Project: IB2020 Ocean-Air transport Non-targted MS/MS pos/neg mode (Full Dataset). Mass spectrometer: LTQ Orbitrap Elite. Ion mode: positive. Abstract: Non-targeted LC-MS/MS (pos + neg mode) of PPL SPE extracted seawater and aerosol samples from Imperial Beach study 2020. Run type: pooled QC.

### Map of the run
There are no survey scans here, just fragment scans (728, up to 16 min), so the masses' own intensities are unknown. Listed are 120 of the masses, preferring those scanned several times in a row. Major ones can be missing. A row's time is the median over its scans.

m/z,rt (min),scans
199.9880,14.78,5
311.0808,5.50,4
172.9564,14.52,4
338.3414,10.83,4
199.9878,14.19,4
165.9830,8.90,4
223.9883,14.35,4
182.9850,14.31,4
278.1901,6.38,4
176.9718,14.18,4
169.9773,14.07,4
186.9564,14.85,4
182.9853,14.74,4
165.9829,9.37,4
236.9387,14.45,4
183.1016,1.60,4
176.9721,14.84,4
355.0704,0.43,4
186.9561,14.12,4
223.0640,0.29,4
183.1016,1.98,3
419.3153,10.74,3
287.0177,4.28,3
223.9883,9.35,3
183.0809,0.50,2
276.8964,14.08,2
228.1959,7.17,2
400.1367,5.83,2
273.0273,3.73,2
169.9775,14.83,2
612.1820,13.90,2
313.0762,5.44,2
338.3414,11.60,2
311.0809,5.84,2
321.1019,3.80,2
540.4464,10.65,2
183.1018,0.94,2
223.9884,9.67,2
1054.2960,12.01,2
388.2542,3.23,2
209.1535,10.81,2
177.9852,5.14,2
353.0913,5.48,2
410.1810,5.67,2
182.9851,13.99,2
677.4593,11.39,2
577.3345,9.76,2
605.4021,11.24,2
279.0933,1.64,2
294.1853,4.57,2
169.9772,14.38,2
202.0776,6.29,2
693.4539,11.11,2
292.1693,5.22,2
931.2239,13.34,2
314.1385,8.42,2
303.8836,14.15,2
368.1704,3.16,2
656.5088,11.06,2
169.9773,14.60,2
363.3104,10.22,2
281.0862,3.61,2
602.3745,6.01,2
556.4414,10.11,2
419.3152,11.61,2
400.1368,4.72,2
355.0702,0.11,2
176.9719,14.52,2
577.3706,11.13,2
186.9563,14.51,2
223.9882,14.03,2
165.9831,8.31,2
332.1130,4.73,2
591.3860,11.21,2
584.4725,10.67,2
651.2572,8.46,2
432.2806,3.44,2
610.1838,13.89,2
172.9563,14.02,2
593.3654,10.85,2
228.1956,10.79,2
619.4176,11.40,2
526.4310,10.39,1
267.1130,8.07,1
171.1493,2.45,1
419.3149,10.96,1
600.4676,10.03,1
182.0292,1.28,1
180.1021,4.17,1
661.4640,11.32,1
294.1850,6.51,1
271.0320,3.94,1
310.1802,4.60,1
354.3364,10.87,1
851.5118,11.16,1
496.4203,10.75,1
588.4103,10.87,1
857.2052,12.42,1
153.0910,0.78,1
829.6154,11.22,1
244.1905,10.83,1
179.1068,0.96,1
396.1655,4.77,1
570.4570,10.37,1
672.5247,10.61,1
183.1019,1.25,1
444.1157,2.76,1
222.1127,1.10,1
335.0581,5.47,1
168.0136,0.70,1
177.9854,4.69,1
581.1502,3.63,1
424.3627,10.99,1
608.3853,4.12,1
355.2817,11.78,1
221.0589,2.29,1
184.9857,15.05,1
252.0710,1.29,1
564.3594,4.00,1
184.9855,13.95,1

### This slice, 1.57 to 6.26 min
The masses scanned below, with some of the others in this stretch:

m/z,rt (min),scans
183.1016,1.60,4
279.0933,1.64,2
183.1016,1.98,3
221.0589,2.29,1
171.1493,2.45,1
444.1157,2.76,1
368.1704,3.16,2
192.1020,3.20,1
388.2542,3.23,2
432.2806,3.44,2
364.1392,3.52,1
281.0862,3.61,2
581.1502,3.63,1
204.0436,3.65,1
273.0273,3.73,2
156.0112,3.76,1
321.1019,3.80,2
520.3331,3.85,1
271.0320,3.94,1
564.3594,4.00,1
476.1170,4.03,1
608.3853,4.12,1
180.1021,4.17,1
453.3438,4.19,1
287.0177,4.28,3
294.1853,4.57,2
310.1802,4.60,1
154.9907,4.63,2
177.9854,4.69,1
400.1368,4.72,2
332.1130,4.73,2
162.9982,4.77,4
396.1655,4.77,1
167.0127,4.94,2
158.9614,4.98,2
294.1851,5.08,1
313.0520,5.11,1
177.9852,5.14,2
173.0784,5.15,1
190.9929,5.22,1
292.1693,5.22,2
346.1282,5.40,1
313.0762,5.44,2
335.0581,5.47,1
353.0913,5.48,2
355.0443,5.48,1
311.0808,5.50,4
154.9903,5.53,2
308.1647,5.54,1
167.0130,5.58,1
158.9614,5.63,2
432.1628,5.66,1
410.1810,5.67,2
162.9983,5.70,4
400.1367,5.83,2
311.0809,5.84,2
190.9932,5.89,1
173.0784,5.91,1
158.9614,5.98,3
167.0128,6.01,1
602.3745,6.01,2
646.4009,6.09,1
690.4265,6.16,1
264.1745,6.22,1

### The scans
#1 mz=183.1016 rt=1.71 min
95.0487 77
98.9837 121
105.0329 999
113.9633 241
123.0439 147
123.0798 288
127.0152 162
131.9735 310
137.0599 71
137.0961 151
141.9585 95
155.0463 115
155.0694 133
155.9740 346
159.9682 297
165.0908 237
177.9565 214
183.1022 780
Neutral losses: H2O to 165.0908, C2H4 to 155.0694, CH2O2 to 137.0961, C2H4O2 to 123.0798. Fragment formulas: 165.0908 C10H13O2+, 137.0961 C9H13O+, 123.0798 C8H11O+, 105.0329 C7H5O+. Likely formula C10H14O3 ([M+H]+, ion C10H15O3+). Confidence 0.84.

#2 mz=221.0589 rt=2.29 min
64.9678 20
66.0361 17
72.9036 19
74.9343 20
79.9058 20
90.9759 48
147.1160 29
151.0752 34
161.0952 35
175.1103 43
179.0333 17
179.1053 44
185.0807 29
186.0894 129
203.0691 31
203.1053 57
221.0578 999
Tentative composition C10H10ClN4+.

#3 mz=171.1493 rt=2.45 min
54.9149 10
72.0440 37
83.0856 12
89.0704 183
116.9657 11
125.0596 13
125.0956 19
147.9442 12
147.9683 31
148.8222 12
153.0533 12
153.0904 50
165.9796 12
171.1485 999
Likely formula C9H18N2O ([M+H]+, ion C9H19N2O+). Confidence 0.97.

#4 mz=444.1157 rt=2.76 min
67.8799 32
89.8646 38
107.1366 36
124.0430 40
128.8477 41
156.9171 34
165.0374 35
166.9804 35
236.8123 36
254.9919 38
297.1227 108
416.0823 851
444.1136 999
Neutral losses: C2H4 to 416.0823. Formula candidates: C20H27KN3O2S2+, score 0.72. The first would be C20H27N3O2S2 as [M+K]+. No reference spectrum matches.

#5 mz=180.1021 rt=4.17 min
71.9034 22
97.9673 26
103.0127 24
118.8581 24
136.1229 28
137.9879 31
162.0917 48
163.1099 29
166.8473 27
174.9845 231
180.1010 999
Neutral losses: H2O to 162.0917. Tentative composition C10H14NO2+. A better scan would help confirm this.

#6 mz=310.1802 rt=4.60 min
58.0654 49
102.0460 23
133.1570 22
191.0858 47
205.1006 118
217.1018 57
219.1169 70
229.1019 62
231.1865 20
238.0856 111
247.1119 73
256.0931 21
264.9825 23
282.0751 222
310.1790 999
Neutral losses: C3H9NO2 to 219.1169. Tentative composition C20H24NO2+. A better scan would help confirm this. Confidence 0.71.

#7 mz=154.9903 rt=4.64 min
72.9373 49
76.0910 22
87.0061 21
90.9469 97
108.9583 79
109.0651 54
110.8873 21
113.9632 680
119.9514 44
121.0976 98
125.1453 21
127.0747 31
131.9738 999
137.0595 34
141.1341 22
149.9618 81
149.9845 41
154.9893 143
Reads as inorganic or metal-containing ion. Confidence 0.80.

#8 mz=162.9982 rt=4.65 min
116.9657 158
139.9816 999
Reads as inorganic or metal-containing ion. A better scan would help confirm this. Confidence 0.67.

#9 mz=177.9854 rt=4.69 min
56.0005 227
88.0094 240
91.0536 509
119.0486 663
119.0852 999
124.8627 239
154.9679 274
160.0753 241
Formula: undetermined. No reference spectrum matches.

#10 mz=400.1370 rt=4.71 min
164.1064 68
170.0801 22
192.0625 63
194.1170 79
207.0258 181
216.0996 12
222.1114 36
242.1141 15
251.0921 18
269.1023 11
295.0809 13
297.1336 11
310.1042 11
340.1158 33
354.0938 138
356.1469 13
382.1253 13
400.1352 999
Neutral losses: C2H6O to 354.0938, C2H4O2 to 340.1158. Formula candidates: C14H27NO10P+, score 0.63; C19H23NNaO7+, score 0.24. The first would be C14H26NO10P as [M+H]+. If C14H27NO10P+: assigned ions: 354.0938 C12H21NO9P+, 340.1158 C12H23NO8P+, 222.1114 C12H16NO3+, 207.0258 C3H12O8P+, 194.1170 C11H16NO2+, 164.1064 C10H14NO+. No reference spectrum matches.

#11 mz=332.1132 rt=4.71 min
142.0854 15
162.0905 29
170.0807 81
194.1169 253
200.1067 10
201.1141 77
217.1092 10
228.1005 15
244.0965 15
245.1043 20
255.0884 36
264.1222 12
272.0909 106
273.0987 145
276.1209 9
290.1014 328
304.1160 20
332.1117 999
Neutral losses: C2H2O to 290.1014, C2H4O2 to 272.0909. Tentative composition C17H18NO6+. Confidence 0.88.

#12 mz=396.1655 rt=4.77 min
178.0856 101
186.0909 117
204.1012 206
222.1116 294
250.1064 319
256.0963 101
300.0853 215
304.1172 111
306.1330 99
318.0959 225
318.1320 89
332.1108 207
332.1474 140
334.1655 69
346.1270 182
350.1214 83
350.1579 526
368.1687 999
Neutral losses: CO to 368.1687, CH2O2 to 350.1579, CH2O2 + H2O to 332.1474, C6H10O4 to 250.1064. Peaks explained: 368.1687 C18H26NO7+, 350.1579 C18H24NO6+. Likely formula C19H25NO8 ([M+H]+, ion C19H26NO8+). Confidence 0.88.

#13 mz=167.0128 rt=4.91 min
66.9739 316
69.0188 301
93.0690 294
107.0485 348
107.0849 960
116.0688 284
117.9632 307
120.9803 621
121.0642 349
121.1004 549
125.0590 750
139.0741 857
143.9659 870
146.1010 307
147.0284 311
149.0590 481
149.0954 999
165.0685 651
Reads as inorganic or metal-containing ion. A better scan would help confirm this. Confidence 0.71.

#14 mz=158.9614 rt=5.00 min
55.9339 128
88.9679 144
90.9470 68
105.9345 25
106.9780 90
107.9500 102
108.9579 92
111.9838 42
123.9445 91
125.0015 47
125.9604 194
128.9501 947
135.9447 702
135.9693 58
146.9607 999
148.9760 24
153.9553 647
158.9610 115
Reads as salt cluster ion. Confidence 0.80.

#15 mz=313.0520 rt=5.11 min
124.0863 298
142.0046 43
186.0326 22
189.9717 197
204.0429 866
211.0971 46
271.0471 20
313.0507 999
[M+H]+ of C12H13ClN4O2S; best candidate, uncertain: Cc1cc(C)nc(NS(=O)(=O)c2ccc(N)c(Cl)c2)n1. Confidence 0.54. Likely class: Benzene and substituted derivatives.
Ranked candidates for C12H13ClN4O2S [M+H]+:
Cc1cc(C)nc(NS(=O)(=O)c2ccc(N)c(Cl)c2)n1, p=54%
Cc1cc(C)nc(NS(=O)(=O)c2ccc(N)cc2Cl)n1, p=16%
Cc1cc(C)nc(NS(=O)(=O)c2ccc(NCl)cc2)n1, p=4%
something else, p=26%

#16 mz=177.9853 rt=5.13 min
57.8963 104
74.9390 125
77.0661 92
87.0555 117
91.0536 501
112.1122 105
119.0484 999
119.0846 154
Reads as inorganic or metal-containing ion. A better scan would help confirm this. Confidence 0.68.

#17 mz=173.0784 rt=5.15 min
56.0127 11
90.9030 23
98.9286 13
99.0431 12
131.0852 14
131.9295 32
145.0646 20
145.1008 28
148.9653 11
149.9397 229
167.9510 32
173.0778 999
Tentative composition C6H14NaO4+.

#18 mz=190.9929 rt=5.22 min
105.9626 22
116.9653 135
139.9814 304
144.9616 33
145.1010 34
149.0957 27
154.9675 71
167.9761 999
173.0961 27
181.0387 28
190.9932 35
Reads as inorganic or metal-containing ion. Confidence 0.80.

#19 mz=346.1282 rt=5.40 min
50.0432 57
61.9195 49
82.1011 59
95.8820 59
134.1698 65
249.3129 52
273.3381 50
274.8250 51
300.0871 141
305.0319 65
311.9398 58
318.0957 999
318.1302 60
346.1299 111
Neutral losses: C2H4 to 318.0957, C2H6O to 300.0871. Formula candidates: C18H20NO6+, score 0.60. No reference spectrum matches.

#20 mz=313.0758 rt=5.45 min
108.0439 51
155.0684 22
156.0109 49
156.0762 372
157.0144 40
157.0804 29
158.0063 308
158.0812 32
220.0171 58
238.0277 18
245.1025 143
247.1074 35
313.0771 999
Low-mass fragments fit 158.0812 C7H12NO3+. Formula candidates: C12H14FN4O3S+, score 0.10. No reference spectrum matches.

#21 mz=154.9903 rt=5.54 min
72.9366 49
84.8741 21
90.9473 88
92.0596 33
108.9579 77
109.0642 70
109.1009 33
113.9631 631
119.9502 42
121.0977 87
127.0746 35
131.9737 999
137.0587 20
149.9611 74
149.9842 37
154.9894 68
Reads as inorganic or metal-containing ion. Confidence 0.80.

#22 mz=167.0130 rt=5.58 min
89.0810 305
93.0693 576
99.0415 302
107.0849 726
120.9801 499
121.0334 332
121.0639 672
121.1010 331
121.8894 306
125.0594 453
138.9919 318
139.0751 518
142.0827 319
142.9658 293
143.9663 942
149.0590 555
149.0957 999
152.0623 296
Reads as inorganic or metal-containing ion. A better scan would help confirm this. Confidence 0.61.

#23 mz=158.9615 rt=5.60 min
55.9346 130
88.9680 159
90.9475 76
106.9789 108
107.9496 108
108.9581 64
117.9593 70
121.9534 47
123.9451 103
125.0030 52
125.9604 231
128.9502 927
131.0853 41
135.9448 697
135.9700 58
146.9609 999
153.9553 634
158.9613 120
Reads as salt cluster ion. Confidence 0.80.

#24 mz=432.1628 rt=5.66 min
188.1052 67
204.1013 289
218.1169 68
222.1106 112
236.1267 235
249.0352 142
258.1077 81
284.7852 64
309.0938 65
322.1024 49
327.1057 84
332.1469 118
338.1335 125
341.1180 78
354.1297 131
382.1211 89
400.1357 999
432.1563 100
Neutral losses: CH4O to 400.1357. Likely formula C20H27NO8 ([M+Na]+, ion C20H27NNaO8+). Another ion of the same compound would help confirm this. Confidence 0.79.

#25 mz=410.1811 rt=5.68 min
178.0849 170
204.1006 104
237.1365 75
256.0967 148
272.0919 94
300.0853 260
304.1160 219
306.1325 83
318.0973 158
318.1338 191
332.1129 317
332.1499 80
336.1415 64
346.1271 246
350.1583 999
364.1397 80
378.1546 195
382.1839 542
Appears at about the same time as scan 24, and the two masses fit one molecule, C20H27NO8, as [M+Na]+ there and [M+H]+ here. So this ion is probably C20H28NO8+.

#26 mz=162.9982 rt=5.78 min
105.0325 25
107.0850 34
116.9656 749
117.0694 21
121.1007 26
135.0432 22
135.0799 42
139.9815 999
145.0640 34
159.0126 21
Reads as inorganic or metal-containing ion. Confidence 0.80.

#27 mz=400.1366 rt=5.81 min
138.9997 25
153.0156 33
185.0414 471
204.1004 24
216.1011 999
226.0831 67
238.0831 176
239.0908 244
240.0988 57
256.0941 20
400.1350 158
Neutral losses: C6H10O5 to 238.0831. Likely formula C19H23NO7 ([M+Na]+, ion C19H23NNaO7+). Confidence 0.85.

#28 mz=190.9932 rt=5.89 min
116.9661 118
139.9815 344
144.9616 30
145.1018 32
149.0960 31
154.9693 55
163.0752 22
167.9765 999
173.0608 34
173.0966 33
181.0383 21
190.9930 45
Reads as inorganic or metal-containing ion. Confidence 0.80.

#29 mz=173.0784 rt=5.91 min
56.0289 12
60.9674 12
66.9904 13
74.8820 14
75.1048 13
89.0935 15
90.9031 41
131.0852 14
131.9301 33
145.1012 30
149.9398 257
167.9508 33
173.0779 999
Tentative composition C6H14NaO4+.

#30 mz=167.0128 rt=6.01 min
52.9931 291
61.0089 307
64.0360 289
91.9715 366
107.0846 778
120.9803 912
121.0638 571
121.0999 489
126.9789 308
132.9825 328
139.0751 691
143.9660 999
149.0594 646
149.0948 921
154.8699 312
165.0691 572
Reads as inorganic or metal-containing ion. A better scan would help confirm this. Confidence 0.67.

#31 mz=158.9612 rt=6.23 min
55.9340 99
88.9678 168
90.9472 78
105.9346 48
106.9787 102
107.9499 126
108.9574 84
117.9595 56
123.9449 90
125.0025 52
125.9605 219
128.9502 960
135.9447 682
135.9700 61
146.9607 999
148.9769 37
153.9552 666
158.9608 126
Reads as inorganic or metal-containing ion. Confidence 0.80.

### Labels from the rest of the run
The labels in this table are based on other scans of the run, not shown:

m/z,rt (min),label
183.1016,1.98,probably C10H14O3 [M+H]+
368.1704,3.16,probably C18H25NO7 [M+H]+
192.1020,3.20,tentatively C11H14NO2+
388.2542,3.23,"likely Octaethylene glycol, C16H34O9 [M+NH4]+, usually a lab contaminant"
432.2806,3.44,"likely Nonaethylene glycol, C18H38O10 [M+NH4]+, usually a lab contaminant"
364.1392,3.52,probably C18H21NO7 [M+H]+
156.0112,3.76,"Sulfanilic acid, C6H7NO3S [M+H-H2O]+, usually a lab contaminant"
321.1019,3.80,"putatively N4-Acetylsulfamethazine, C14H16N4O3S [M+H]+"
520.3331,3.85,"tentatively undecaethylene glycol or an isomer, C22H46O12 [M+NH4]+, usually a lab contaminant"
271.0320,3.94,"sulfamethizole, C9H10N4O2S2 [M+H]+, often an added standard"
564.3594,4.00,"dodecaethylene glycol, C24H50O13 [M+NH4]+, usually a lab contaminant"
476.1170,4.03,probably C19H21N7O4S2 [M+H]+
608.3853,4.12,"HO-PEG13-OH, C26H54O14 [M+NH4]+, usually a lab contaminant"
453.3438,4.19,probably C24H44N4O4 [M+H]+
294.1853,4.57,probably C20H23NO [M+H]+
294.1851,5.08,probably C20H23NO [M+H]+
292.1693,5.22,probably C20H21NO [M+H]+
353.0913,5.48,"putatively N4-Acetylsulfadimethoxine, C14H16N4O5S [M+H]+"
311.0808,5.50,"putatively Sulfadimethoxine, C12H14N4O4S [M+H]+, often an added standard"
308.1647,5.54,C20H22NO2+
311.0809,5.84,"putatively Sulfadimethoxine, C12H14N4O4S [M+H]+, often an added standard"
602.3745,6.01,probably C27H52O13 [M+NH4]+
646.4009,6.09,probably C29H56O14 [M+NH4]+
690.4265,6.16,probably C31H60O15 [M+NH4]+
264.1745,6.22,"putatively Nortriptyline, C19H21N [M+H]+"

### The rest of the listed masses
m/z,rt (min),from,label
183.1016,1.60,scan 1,probably C10H14O3 [M+H]+
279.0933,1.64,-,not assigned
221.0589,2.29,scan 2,tentatively C10H10ClN4+
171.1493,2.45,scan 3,probably C9H18N2O [M+H]+
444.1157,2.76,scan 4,not assigned
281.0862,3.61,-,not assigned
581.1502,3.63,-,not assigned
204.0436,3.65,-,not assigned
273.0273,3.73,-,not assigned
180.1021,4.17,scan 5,tentatively C10H14NO2+
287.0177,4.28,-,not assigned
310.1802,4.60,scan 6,tentatively C20H24NO2+
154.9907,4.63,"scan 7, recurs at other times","probably an inorganic or metal-containing ion (perhaps background, or a peak's tail)"
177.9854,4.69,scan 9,not assigned
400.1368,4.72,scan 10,not assigned
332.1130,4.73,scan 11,tentatively C17H18NO6+
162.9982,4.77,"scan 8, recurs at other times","probably an inorganic or metal-containing ion (perhaps background, or a peak's tail)"
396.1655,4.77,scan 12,probably C19H25NO8 [M+H]+
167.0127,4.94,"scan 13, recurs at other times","probably an inorganic or metal-containing ion (perhaps background, or a peak's tail)"
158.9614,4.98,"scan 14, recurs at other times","probably a salt cluster ion (perhaps background, or a peak's tail)"
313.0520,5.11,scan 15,"tentatively Cc1cc(C)nc(NS(=O)(=O)c2ccc(N)c(Cl)c2)n1, C12H13ClN4O2S [M+H]+, often an added standard"
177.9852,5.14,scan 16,probably an inorganic or metal-containing ion
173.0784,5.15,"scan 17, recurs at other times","tentatively C6H14NaO4+ (perhaps background, or a peak's tail)"
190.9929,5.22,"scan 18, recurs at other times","probably an inorganic or metal-containing ion (perhaps background, or a peak's tail)"
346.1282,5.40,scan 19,not assigned
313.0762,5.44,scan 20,not assigned
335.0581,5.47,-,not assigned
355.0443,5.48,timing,"probably [M+2Na-H]+ of the molecule that gives 311.0808 (putatively Sulfadimethoxine), often an added standard"
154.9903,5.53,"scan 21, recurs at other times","probably an inorganic or metal-containing ion (perhaps background, or a peak's tail)"
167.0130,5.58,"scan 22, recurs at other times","probably an inorganic or metal-containing ion (perhaps background, or a peak's tail)"
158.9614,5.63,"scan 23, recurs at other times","probably a salt cluster ion (perhaps background, or a peak's tail)"
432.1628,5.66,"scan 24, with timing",probably [M+Na]+ of the molecule that gives 410.1810 (C20H27NO8)
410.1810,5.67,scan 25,probably C20H27NO8 [M+H]+
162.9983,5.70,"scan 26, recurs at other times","probably an inorganic or metal-containing ion (perhaps background, or a peak's tail)"
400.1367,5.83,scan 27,probably C19H23NO7 [M+Na]+
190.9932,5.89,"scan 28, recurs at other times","probably an inorganic or metal-containing ion (perhaps background, or a peak's tail)"
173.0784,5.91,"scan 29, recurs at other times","tentatively C6H14NaO4+ (perhaps background, or a peak's tail)"
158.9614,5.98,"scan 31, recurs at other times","probably an inorganic or metal-containing ion (perhaps background, or a peak's tail)"
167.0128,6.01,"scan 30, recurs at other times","probably an inorganic or metal-containing ion (perhaps background, or a peak's tail)"

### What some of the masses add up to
- At 5.50 min, 2 masses probably come from one molecule, putatively Sulfadimethoxine (C12H14N4O4S), often an added standard: 311.0808 [M+H]+ and 355.0443 [M+2Na-H]+.
- At 5.67 min, 2 masses probably come from one molecule, C20H27NO8: 410.1810 [M+H]+ and 432.1628 [M+Na]+.